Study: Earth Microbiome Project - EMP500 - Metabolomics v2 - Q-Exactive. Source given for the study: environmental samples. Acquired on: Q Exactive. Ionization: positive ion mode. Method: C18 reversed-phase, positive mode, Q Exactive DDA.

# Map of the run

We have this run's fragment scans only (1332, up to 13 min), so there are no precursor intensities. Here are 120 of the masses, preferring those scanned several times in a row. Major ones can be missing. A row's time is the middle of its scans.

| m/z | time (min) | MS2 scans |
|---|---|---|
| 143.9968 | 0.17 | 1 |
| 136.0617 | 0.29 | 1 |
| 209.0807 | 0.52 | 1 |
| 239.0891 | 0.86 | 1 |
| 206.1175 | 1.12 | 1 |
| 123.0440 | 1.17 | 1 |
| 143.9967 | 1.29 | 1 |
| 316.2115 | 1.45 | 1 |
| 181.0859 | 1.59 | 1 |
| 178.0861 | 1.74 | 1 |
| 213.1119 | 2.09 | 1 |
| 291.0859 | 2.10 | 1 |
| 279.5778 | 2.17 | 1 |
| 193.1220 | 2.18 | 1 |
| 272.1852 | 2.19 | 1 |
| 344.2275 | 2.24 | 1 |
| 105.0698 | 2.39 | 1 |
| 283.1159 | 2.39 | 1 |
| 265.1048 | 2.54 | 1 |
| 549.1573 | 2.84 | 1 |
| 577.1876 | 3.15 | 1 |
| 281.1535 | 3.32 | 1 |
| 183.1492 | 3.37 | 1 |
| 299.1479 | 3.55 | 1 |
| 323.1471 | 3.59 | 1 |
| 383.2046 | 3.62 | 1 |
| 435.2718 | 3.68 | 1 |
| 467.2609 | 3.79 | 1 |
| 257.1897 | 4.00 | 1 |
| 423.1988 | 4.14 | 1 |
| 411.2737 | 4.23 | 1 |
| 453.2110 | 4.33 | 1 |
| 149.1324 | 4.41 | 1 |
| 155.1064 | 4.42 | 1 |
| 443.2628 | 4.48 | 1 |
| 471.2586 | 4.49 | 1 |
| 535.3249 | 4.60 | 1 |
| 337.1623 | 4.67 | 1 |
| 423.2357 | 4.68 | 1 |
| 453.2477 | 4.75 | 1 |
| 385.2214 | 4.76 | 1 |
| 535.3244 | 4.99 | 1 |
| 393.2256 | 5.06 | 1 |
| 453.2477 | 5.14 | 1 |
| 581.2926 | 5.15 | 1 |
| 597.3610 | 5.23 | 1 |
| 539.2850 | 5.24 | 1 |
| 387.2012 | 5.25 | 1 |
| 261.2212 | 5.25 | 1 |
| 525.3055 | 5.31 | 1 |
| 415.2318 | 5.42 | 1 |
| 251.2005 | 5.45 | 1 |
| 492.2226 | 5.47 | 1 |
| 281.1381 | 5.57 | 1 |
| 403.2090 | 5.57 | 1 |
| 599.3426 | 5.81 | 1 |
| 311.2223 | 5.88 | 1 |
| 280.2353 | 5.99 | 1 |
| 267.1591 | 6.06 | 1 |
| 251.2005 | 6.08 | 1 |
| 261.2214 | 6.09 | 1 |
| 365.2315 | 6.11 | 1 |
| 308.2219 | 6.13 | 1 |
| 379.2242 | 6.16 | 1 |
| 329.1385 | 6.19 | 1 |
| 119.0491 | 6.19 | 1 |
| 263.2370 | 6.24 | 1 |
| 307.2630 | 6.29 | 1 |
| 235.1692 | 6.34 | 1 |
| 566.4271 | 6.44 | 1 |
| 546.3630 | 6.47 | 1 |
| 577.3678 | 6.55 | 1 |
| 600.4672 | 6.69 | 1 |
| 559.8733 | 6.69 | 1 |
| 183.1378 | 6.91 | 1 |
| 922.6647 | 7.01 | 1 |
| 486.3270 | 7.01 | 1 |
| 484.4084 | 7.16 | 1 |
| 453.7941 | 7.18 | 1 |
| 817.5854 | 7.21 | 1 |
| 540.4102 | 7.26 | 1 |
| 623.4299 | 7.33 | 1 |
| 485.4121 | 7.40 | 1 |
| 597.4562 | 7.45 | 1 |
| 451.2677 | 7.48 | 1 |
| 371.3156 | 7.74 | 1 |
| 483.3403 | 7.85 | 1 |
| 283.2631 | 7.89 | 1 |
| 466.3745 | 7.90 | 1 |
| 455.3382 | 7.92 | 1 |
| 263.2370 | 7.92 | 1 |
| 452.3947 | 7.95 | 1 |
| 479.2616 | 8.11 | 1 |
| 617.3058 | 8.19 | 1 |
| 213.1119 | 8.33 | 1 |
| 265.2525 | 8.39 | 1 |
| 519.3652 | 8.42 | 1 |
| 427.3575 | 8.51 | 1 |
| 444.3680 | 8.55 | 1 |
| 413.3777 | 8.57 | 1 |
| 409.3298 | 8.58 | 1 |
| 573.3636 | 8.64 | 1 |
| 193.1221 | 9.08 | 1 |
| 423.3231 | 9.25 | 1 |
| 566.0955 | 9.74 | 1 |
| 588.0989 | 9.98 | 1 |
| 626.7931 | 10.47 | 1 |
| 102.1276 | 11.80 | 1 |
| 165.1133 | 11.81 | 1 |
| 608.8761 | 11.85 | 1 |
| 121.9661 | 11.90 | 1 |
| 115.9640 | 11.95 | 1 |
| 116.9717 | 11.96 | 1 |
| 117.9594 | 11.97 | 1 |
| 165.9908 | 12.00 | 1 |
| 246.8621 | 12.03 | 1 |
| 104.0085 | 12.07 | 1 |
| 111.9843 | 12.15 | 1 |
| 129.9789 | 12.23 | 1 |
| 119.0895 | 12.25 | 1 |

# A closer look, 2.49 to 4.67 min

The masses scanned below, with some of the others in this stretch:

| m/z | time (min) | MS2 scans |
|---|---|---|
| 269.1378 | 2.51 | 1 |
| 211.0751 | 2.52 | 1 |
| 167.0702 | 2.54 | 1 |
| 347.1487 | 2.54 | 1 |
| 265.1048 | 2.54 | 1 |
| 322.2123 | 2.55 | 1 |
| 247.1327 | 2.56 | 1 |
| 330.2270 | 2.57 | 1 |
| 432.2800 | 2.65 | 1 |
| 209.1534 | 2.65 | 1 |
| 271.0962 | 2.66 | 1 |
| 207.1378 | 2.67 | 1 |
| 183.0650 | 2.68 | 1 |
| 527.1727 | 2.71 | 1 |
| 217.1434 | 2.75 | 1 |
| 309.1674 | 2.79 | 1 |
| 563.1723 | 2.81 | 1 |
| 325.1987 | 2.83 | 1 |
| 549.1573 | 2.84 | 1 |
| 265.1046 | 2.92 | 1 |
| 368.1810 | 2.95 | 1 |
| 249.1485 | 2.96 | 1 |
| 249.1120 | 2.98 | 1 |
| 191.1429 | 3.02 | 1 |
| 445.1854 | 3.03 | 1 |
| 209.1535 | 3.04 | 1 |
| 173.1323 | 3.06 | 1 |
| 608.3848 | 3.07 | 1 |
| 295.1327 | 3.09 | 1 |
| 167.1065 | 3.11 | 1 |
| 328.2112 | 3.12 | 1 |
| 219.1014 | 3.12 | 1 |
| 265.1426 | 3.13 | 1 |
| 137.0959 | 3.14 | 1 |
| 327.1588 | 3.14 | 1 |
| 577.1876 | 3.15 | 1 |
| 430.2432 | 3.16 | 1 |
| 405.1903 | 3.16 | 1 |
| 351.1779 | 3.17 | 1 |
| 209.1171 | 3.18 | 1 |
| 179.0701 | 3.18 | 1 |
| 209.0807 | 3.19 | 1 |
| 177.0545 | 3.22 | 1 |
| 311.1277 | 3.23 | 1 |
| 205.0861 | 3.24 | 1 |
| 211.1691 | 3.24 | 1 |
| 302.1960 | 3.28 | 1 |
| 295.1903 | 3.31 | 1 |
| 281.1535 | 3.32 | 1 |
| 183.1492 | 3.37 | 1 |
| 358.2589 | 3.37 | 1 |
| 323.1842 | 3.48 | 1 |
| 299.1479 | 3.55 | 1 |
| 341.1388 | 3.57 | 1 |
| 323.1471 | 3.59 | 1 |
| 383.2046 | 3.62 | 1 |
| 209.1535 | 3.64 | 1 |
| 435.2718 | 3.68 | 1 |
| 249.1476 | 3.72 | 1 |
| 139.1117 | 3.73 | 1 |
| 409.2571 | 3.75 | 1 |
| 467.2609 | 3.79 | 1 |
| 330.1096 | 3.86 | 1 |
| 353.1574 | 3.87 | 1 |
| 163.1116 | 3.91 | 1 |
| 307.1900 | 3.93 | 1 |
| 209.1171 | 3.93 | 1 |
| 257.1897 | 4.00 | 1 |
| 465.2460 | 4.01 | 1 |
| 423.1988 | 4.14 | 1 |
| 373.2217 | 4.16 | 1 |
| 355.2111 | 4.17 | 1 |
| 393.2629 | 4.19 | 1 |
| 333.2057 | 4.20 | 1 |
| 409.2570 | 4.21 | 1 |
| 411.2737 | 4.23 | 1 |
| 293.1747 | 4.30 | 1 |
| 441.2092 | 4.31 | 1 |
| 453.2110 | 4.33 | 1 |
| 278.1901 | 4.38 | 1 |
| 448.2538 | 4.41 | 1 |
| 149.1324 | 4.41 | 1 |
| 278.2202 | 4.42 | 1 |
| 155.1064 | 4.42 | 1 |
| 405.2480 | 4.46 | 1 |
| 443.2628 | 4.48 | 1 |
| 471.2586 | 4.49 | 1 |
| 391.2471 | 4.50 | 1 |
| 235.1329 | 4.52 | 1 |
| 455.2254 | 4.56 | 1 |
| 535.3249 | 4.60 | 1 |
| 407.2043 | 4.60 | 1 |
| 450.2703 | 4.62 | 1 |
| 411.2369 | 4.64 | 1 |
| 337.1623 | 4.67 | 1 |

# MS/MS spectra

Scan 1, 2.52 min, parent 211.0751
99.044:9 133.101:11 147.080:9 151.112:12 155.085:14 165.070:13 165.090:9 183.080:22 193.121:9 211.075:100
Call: Precursor ion composition C14H11O2+; no structure assigned.
Peaks:
m/z 155.085 C12H11+
m/z 165.070 C13H9+
m/z 183.080 C13H11O+
m/z 211.075 precursor

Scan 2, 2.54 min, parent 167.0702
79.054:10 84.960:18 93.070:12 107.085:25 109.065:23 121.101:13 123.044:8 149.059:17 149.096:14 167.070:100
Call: Ion formula C9H11O3+; adduct and structure open.
Chance of each structure:
COc1cc(CO)cc(OC)c1O as [M+H-H2O]+ (6%)
2,4-Dimethoxybenzaldehyde, COc1ccc(C=O)c(OC)c1 as [M+H]+ (4%)
other (90%)
Peaks:
m/z 79.054 C6H7+
m/z 93.070 C7H9+
m/z 109.065 C7H9O+
m/z 123.044 C7H7O2+
m/z 149.059 C9H9O2+
m/z 167.070 precursor

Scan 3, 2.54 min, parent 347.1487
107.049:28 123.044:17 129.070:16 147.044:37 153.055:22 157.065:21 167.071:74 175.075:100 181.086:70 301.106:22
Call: Ion formula C19H23O6+; adduct and structure open.
Peaks:
m/z 107.049 C7H7O+
m/z 123.044 C7H7O2+
m/z 129.070 C10H9+
m/z 147.044 C9H7O2+
m/z 153.055 C8H9O3+
m/z 157.065 C11H9O+
m/z 167.071 C9H11O3+
m/z 175.075 C11H11O2+
m/z 181.086 C10H13O3+
m/z 301.106 C17H17O5+

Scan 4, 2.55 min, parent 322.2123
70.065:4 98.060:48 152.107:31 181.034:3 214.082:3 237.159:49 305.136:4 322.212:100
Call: Likely formula C17H27N3O3 ([M+H]+, ion C17H28N3O3+).
Peaks:
m/z 70.065 C4H8N+
m/z 98.060 C5H8NO+
m/z 152.107 C9H14NO+
m/z 237.159 C13H21N2O2+
m/z 322.212 precursor

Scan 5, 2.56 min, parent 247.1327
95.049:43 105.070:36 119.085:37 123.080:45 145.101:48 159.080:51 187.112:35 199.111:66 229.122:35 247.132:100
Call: Ion formula C15H19O3+; adduct and structure open.
Peaks:
m/z 95.049 C6H7O+
m/z 105.070 C8H9+
m/z 119.085 C9H11+
m/z 123.080 C8H11O+
m/z 145.101 C11H13+
m/z 159.080 C11H11O+
m/z 187.112 C13H15O+
m/z 199.111 C14H15O+
m/z 229.122 C15H17O2+
m/z 247.132 precursor

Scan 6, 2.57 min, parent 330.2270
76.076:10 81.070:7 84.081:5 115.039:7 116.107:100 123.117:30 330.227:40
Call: Likely formula C17H31NO5 ([M+H]+, ion C17H32NO5+). Class: Fatty Acyls.
Chance of each structure for C17H31NO5 [M+H]+:
COCCN1C(C)(C)CC(OC(=O)CCCC(=O)O)CC1(C)C (in silico) (9%)
COCCN1C(C)(C)CC(OC(=O)CCC(=O)OC)CC1(C)C (in silico) (6%)
other (85%)
Peaks:
m/z 76.076 C3H10NO+
m/z 81.070 C6H9+
m/z 84.081 C5H10N+
m/z 115.039 C5H7O3+
m/z 116.107 C6H14NO+
m/z 123.117 C9H15+
m/z 330.227 precursor

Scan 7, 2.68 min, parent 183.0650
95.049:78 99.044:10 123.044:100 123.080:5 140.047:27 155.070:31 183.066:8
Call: [M+H]+ of Syringaldehyde (C9H10O4); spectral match. COc1cc(C=O)cc(OC)c1O.
Peaks:
m/z 95.049 C6H7O+
m/z 123.044 C7H7O2+
m/z 140.047 C7H8O3+•
m/z 155.070 C8H11O3+
m/z 183.066 precursor

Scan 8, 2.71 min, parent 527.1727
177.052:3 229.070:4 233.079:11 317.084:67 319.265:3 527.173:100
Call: Likely formula C22H32O13 ([M+Na]+, ion C22H32NaO13+).
Chance of each structure for C22H32O13 [M+Na]+:
CCC(=O)c1cc(OC)c(OC2OC(COC3OCC(O)(CO)C3O)C(O)C(O)C2O)c(OC)c1 (in silico) (15%)
COc1cc(C=CCO)cc(OC)c1OC1OC(COC2OCC(O)(CO)C2O)C(O)C(O)C1O (4%)
CCC(=O)c1cc(OC)c(OC2OC(COC3(O)COCC3(O)CO)C(O)C(O)C2O)c(OC)c1 (in silico) (3%)
other (78%)
Peaks:
m/z 177.052 C8H10NaO3+
m/z 229.070 C10H13O6+
m/z 317.084 C11H18NaO9+
m/z 527.173 precursor

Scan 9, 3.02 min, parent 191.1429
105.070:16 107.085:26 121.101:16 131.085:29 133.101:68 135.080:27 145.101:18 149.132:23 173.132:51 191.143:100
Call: Ion formula C13H19O+; adduct and structure open.
Peaks:
m/z 105.070 C8H9+
m/z 107.085 C8H11+
m/z 121.101 C9H13+
m/z 131.085 C10H11+
m/z 133.101 C10H13+
m/z 135.080 C9H11O+
m/z 145.101 C11H13+
m/z 149.132 C11H17+
m/z 173.132 C13H17+
m/z 191.143 precursor

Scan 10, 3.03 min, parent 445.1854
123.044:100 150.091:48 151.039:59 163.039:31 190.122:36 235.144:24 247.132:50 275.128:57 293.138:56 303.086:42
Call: Ion formula C24H29O8+; adduct and structure open.
Peaks:
m/z 123.044 C7H7O2+
m/z 151.039 C8H7O3+
m/z 163.039 C9H7O3+
m/z 247.132 C15H19O3+
m/z 275.128 C16H19O4+
m/z 293.138 C16H21O5+
m/z 303.086 C16H15O6+

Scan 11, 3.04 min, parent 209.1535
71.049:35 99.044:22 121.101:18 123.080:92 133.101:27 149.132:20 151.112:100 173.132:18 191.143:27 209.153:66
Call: Likely formula C13H20O2 ([M+H]+, ion C13H21O2+).
Chance of each structure for C13H20O2 [M+H]+:
CC(=O)C=CC12OC1(C)CCCC2(C)C (19%)
3,5,5-trimethyl-4-(3-oxobutyl)cyclohex-2-en-1-one, CC(=O)CCC1C(C)=CC(=O)CC1(C)C (9%)
other (72%)
Peaks:
m/z 71.049 C4H7O+
m/z 99.044 C5H7O2+
m/z 121.101 C9H13+
m/z 123.080 C8H11O+
m/z 133.101 C10H13+
m/z 149.132 C11H17+
m/z 151.112 C10H15O+
m/z 173.132 C13H17+
m/z 191.143 C13H19O+
m/z 209.153 precursor

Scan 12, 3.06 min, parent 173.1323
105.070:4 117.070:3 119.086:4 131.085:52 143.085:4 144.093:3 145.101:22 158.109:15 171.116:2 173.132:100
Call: Appears at about the same time as scan 11, and the two masses fit one molecule, C13H20O2, as [M+H]+ there and [M+H-2H2O]+ here. That would make the ion C13H17+.
Peaks:
m/z 105.070 C8H9+
m/z 117.070 C9H9+
m/z 119.086 C9H11+
m/z 131.085 C10H11+
m/z 143.085 C11H11+
m/z 145.101 C11H13+
m/z 158.109 C12H14+•
m/z 173.132 precursor

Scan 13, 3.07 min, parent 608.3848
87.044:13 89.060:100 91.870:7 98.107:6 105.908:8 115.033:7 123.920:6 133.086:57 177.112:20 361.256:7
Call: HO-PEG13-OH, OCCOCCOCCOCCOCCOCCOCCOCCOCCOCCOCCOCCOCCO; C26H54O14, [M+NH4]+. No standard was run.
Chance of each structure for C26H54O14 [M+NH4]+:
HO-PEG13-OH, OCCOCCOCCOCCOCCOCCOCCOCCOCCOCCOCCOCCOCCO (95%)
other (5%)
Peaks:
m/z 87.044 C4H7O2+
m/z 89.060 C4H9O2+
m/z 133.086 C6H13O3+
m/z 177.112 C8H17O4+

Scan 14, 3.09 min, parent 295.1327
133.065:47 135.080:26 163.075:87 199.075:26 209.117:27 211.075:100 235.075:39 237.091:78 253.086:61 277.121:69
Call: Ion formula probably C19H19O3+.
Peaks:
m/z 133.065 C9H9O+
m/z 135.080 C9H11O+
m/z 163.075 C10H11O2+
m/z 199.075 C13H11O2+
m/z 211.075 C14H11O2+
m/z 235.075 C16H11O2+
m/z 237.091 C16H13O2+
m/z 253.086 C16H13O3+
m/z 277.121 C19H17O2+

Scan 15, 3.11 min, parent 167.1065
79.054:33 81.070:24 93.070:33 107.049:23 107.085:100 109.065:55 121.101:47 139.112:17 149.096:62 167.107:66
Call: Ion formula C10H15O2+; adduct and structure open.
Peaks:
m/z 79.054 C6H7+
m/z 81.070 C6H9+
m/z 93.070 C7H9+
m/z 107.049 C7H7O+
m/z 107.085 C8H11+
m/z 109.065 C7H9O+
m/z 121.101 C9H13+
m/z 139.112 C9H15O+
m/z 149.096 C10H13O+
m/z 167.107 precursor

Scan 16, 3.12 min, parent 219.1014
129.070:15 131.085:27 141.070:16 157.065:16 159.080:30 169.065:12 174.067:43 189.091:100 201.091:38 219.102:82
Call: Ion formula C13H15O3+; adduct and structure open.
Peaks:
m/z 129.070 C10H9+
m/z 131.085 C10H11+
m/z 141.070 C11H9+
m/z 157.065 C11H9O+
m/z 159.080 C11H11O+
m/z 169.065 C12H9O+
m/z 174.067 C11H10O2+•
m/z 189.091 C12H13O2+
m/z 201.091 C13H13O2+
m/z 219.102 precursor

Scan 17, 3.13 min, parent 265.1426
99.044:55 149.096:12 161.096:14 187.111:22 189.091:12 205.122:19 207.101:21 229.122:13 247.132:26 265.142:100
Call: Ion formula C15H21O4+; adduct and structure open.
Peaks:
m/z 99.044 C5H7O2+
m/z 149.096 C10H13O+
m/z 161.096 C11H13O+
m/z 187.111 C13H15O+
m/z 189.091 C12H13O2+
m/z 205.122 C13H17O2+
m/z 207.101 C12H15O3+
m/z 229.122 C15H17O2+
m/z 247.132 C15H19O3+
m/z 265.142 precursor

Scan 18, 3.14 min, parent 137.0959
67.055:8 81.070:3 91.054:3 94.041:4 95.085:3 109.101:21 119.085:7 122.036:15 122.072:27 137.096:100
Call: Likely formula C9H12O ([M+H]+, ion C9H13O+).
Chance of each structure for C9H12O [M+H]+:
Mesitol, Cc1cc(C)c(O)c(C)c1 (40%)
2,4,4-trimethylcyclohexa-2,5-dien-1-one, CC1=CC(C)(C)C=CC1=O (20%)
2,3,6-Trimethylphenol, Cc1ccc(C)c(O)c1C (6%)
3,4,5-trimethylphenol, Cc1cc(O)cc(C)c1C (5%)
2,3,5-trimethylphenol, Cc1cc(C)c(C)c(O)c1 (4%)
other (25%)
Peaks:
m/z 67.055 C5H7+
m/z 81.070 C6H9+
m/z 91.054 C7H7+
m/z 94.041 C6H6O+•
m/z 95.085 C7H11+
m/z 109.101 C8H13+
m/z 119.085 C9H11+
m/z 122.072 C8H10O+•
m/z 137.096 precursor

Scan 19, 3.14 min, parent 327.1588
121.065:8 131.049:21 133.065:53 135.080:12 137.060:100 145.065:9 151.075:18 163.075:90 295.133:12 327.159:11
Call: Ion formula C20H23O4+; adduct and structure open.
Peaks:
m/z 121.065 C8H9O+
m/z 131.049 C9H7O+
m/z 133.065 C9H9O+
m/z 135.080 C9H11O+
m/z 137.060 C8H9O2+
m/z 145.065 C10H9O+
m/z 151.075 C9H11O2+
m/z 163.075 C10H11O2+
m/z 295.133 C19H19O3+
m/z 327.159 precursor

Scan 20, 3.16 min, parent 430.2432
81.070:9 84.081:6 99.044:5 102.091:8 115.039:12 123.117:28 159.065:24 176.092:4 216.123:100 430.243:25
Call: Ion formula C21H36NO8+; adduct and structure open. Class: Carboxylic acids and derivatives.
Peaks:
m/z 81.070 C6H9+
m/z 84.081 C5H10N+
m/z 99.044 C5H7O2+
m/z 102.091 C5H12NO+
m/z 115.039 C5H7O3+
m/z 123.117 C9H15+
m/z 159.065 C7H11O4+
m/z 176.092 C7H14NO4+
m/z 216.123 C10H18NO4+
m/z 430.243 precursor

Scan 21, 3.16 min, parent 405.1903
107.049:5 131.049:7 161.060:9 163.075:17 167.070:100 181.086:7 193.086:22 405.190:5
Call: Ion formula C22H29O7+; adduct and structure open.
Peaks:
m/z 107.049 C7H7O+
m/z 131.049 C9H7O+
m/z 161.060 C10H9O2+
m/z 163.075 C10H11O2+
m/z 167.070 C9H11O3+
m/z 181.086 C10H13O3+
m/z 193.086 C11H13O3+
m/z 405.190 precursor

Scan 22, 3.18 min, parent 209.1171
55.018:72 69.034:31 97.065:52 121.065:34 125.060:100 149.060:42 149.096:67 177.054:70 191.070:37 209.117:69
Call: Ion formula C12H17O3+; adduct and structure open.
Peaks:
m/z 55.018 C3H3O+
m/z 69.034 C4H5O+
m/z 97.065 C6H9O+
m/z 121.065 C8H9O+
m/z 125.060 C7H9O2+
m/z 149.060 C9H9O2+
m/z 149.096 C10H13O+
m/z 209.117 precursor

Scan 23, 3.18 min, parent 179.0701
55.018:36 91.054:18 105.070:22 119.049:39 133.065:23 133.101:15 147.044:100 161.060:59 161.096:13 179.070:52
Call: C10H10O3, seen as [M+H]+. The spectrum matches Coniferyl aldehyde, COc1cc(C=CC=O)ccc1O (MSI level 2).
Peaks:
m/z 55.018 C3H3O+
m/z 91.054 C7H7+ benzyl/tropylium
m/z 105.070 C8H9+
m/z 119.049 C8H7O+
m/z 133.065 C9H9O+
m/z 147.044 C9H7O2+ coumaroyl acylium
m/z 161.060 C10H9O2+
m/z 179.070 precursor

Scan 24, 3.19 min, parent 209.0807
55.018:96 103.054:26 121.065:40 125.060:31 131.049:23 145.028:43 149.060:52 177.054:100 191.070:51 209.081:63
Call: Formula C11H12O4, ion [M+H]+. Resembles Sinapaldehyde (COc1cc(C=CC=O)cc(OC)c1O) but not peak for peak; possibly an isomer.
Peaks:
m/z 55.018 C3H3O+
m/z 103.054 C8H7+
m/z 121.065 C8H9O+
m/z 131.049 C9H7O+
m/z 145.028 C9H5O2+
m/z 149.060 C9H9O2+
m/z 177.054 C10H9O3+
m/z 191.070 C11H11O3+
m/z 209.081 precursor

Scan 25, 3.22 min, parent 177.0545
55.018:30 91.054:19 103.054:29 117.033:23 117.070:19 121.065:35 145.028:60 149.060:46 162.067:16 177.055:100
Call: Ion formula C10H9O3+; adduct and structure open. May be an in-source fragment.
Peaks:
m/z 55.018 C3H3O+
m/z 91.054 C7H7+
m/z 103.054 C8H7+
m/z 117.033 C8H5O+
m/z 121.065 C8H9O+
m/z 145.028 C9H5O2+
m/z 149.060 C9H9O2+
m/z 177.055 precursor

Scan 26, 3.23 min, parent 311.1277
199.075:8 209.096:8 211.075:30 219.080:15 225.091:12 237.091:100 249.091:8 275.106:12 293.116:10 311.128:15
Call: Ion formula C19H19O4+; adduct and structure open.
Peaks:
m/z 199.075 C13H11O2+
m/z 209.096 C15H13O+
m/z 211.075 C14H11O2+
m/z 219.080 C16H11O+
m/z 225.091 C15H13O2+
m/z 237.091 C16H13O2+
m/z 249.091 C17H13O2+
m/z 275.106 C19H15O2+
m/z 311.128 precursor

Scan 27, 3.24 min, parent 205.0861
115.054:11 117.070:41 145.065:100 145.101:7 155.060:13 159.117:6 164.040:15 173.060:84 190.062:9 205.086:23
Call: Level 3: related to the [M+H-H2O]+ ion of Sinapyl alcohol, COc1cc(C=CCO)cc(OC)c1O, with +C (+12.0000 Da). Ion formula C12H13O3+. The formula is firmer than the structure.
Peaks:
m/z 115.054 C9H7+
m/z 117.070 C9H9+
m/z 145.065 C10H9O+
m/z 173.060 C11H9O2+
m/z 205.086 precursor

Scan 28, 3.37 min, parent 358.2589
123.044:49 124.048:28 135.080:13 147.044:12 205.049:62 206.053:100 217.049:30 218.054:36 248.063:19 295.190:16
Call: Small ions: 123.044 C7H7O2+.

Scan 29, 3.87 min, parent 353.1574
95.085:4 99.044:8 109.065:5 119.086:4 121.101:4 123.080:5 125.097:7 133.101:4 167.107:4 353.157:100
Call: Small ions: 167.107 C10H15O2+, 133.101 C10H13+, 125.097 C8H13O+, 123.080 C8H11O+, 121.101 C9H13+, 119.086 C9H11+, 109.065 C7H9O+, 99.044 C5H7O2+, 95.085 C7H11+.

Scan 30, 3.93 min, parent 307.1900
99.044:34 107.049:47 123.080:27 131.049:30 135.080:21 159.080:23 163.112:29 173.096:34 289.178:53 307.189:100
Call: Ion formula C18H27O4+; adduct and structure open. This scan alone may not settle the call.
Peaks:
m/z 99.044 C5H7O2+
m/z 107.049 C7H7O+
m/z 123.080 C8H11O+
m/z 131.049 C9H7O+
m/z 135.080 C9H11O+
m/z 159.080 C11H11O+
m/z 163.112 C11H15O+
m/z 173.096 C12H13O+
m/z 307.189 precursor

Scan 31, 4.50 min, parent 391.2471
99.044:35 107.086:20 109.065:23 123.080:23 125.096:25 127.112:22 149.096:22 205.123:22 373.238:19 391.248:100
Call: Ion formula C23H35O5+; adduct and structure open.
Peaks:
m/z 99.044 C5H7O2+
m/z 107.086 C8H11+
m/z 109.065 C7H9O+
m/z 123.080 C8H11O+
m/z 125.096 C8H13O+
m/z 127.112 C8H15O+
m/z 149.096 C10H13O+
m/z 205.123 C13H17O2+
m/z 373.238 C23H33O4+
m/z 391.248 precursor

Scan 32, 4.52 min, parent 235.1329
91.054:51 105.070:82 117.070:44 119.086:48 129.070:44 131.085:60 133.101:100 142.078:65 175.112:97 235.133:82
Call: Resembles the [M+H]+ spectrum of Eremofortin B (CC(C)=C1CC2(C)C(=CC1=O)C1OC1C(O)C2C, m/z 249.1485); the precursor differs by -CH2. Formula C14H18O3, [M+H]+. The link is tentative.
Peaks:
m/z 91.054 C7H7+
m/z 105.070 C8H9+
m/z 117.070 C9H9+
m/z 119.086 C9H11+
m/z 129.070 C10H9+
m/z 131.085 C10H11+
m/z 133.101 C10H13+
m/z 142.078 C11H10+•
m/z 175.112 C12H15O+
m/z 235.133 precursor

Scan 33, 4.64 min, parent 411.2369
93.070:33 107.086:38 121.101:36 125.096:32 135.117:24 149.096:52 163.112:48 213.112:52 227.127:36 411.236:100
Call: Ion formula C22H35O7+; adduct and structure open. This ion alone may not settle the call.
Peaks:
m/z 93.070 C7H9+
m/z 107.086 C8H11+
m/z 121.101 C9H13+
m/z 125.096 C8H13O+
m/z 135.117 C10H15+
m/z 149.096 C10H13O+
m/z 163.112 C11H15O+
m/z 213.112 C11H17O4+
m/z 227.127 C12H19O4+
m/z 411.236 precursor

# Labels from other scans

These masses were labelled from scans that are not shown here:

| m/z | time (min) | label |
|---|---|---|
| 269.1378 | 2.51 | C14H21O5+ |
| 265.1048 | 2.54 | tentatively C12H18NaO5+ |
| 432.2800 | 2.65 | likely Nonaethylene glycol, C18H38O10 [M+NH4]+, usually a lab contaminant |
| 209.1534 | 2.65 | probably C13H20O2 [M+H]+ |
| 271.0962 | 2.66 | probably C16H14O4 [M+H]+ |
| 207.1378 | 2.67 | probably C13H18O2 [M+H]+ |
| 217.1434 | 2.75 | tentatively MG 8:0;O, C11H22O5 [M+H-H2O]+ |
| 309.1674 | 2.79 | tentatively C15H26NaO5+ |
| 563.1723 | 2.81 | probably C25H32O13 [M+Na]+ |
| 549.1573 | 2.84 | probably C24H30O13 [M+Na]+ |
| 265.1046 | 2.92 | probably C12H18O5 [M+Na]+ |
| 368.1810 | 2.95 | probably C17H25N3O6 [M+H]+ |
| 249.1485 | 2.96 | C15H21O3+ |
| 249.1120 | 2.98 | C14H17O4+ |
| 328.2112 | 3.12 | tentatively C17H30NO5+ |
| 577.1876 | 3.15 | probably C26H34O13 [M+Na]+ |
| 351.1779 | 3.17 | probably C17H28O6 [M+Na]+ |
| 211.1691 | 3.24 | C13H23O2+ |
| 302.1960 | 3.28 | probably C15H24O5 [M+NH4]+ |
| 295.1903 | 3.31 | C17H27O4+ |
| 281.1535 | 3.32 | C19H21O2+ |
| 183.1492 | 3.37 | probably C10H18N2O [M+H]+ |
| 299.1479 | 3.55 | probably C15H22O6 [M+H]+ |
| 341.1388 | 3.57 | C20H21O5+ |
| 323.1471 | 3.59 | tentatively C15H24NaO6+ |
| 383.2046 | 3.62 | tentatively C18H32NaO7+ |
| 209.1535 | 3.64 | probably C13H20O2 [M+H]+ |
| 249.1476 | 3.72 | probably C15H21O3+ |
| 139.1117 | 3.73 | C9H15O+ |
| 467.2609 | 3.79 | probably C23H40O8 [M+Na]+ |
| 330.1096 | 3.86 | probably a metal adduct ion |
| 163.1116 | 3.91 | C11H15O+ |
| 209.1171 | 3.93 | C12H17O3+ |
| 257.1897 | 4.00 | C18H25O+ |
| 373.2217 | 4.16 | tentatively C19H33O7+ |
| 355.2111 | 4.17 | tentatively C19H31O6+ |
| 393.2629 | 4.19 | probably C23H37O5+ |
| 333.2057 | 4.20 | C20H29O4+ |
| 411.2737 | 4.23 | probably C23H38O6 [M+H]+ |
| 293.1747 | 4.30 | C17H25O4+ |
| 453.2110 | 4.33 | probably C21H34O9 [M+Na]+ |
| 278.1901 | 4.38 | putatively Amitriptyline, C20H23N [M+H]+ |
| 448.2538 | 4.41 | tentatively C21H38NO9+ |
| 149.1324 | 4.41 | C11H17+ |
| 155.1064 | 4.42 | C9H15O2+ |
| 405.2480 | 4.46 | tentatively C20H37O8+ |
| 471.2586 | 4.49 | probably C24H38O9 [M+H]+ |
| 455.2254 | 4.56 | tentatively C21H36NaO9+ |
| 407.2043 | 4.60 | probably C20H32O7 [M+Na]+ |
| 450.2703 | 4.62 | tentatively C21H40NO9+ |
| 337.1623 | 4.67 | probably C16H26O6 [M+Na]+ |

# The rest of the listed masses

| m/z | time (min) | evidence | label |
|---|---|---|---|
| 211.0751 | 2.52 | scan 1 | C14H11O2+ |
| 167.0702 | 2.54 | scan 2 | C9H11O3+ |
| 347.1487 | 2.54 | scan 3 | C19H23O6+ |
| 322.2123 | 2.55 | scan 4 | probably C17H27N3O3 [M+H]+ |
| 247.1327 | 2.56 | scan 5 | C15H19O3+ |
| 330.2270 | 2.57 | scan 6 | probably C17H31NO5 [M+H]+ |
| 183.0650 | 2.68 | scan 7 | putatively Syringaldehyde, C9H10O4 [M+H]+ |
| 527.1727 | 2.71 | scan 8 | probably C22H32O13 [M+Na]+ |
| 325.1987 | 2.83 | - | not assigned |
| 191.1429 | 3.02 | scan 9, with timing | probably [M+H-H2O]+ of the molecule that gives 209.1535 (C13H20O2) |
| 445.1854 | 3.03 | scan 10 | C24H29O8+ |
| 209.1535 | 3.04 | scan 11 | probably C13H20O2 [M+H]+ |
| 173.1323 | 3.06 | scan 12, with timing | probably [M+H-2H2O]+ of the molecule that gives 209.1535 (C13H20O2) |
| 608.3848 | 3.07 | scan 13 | HO-PEG13-OH, C26H54O14 [M+NH4]+, usually a lab contaminant |
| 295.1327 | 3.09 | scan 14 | tentatively C19H19O3+ |
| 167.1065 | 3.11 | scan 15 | C10H15O2+ |
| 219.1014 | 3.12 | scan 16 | C13H15O3+ |
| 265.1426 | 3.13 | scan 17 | C15H21O4+ |
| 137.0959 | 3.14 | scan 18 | probably C9H12O [M+H]+ |
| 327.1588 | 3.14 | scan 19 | C20H23O4+ |
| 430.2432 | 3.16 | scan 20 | C21H36NO8+ |
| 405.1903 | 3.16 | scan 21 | C22H29O7+ |
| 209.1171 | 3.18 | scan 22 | C12H17O3+ |
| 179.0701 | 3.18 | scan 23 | putatively Coniferyl aldehyde, C10H10O3 [M+H]+ |
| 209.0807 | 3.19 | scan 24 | tentatively Sinapaldehyde or an isomer, C11H12O4 [M+H]+ |
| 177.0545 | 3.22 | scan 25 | C10H9O3+ |
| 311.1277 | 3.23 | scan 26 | C19H19O4+ |
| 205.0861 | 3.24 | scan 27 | C12H13O3+ |
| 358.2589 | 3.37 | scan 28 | not assigned |
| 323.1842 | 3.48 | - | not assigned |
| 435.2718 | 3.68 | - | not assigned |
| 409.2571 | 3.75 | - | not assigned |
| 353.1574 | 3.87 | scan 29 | not assigned |
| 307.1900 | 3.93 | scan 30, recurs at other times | probably C18H27O4+ (perhaps background, or a peak's tail) |
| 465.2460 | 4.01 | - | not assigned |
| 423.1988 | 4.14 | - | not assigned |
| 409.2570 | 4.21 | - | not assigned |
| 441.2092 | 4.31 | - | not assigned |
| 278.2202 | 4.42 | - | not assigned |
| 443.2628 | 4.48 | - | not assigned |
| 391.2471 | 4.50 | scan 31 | C23H35O5+ |
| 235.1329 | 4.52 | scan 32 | probably C14H18O3 [M+H]+ |
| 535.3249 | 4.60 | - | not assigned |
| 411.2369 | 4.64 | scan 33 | probably C22H35O7+ |

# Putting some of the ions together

- At 3.04 min, 3 masses probably come from one molecule, C13H20O2: 209.1535 [M+H]+, 191.1429 [M+H-H2O]+ and 173.1323 [M+H-2H2O]+.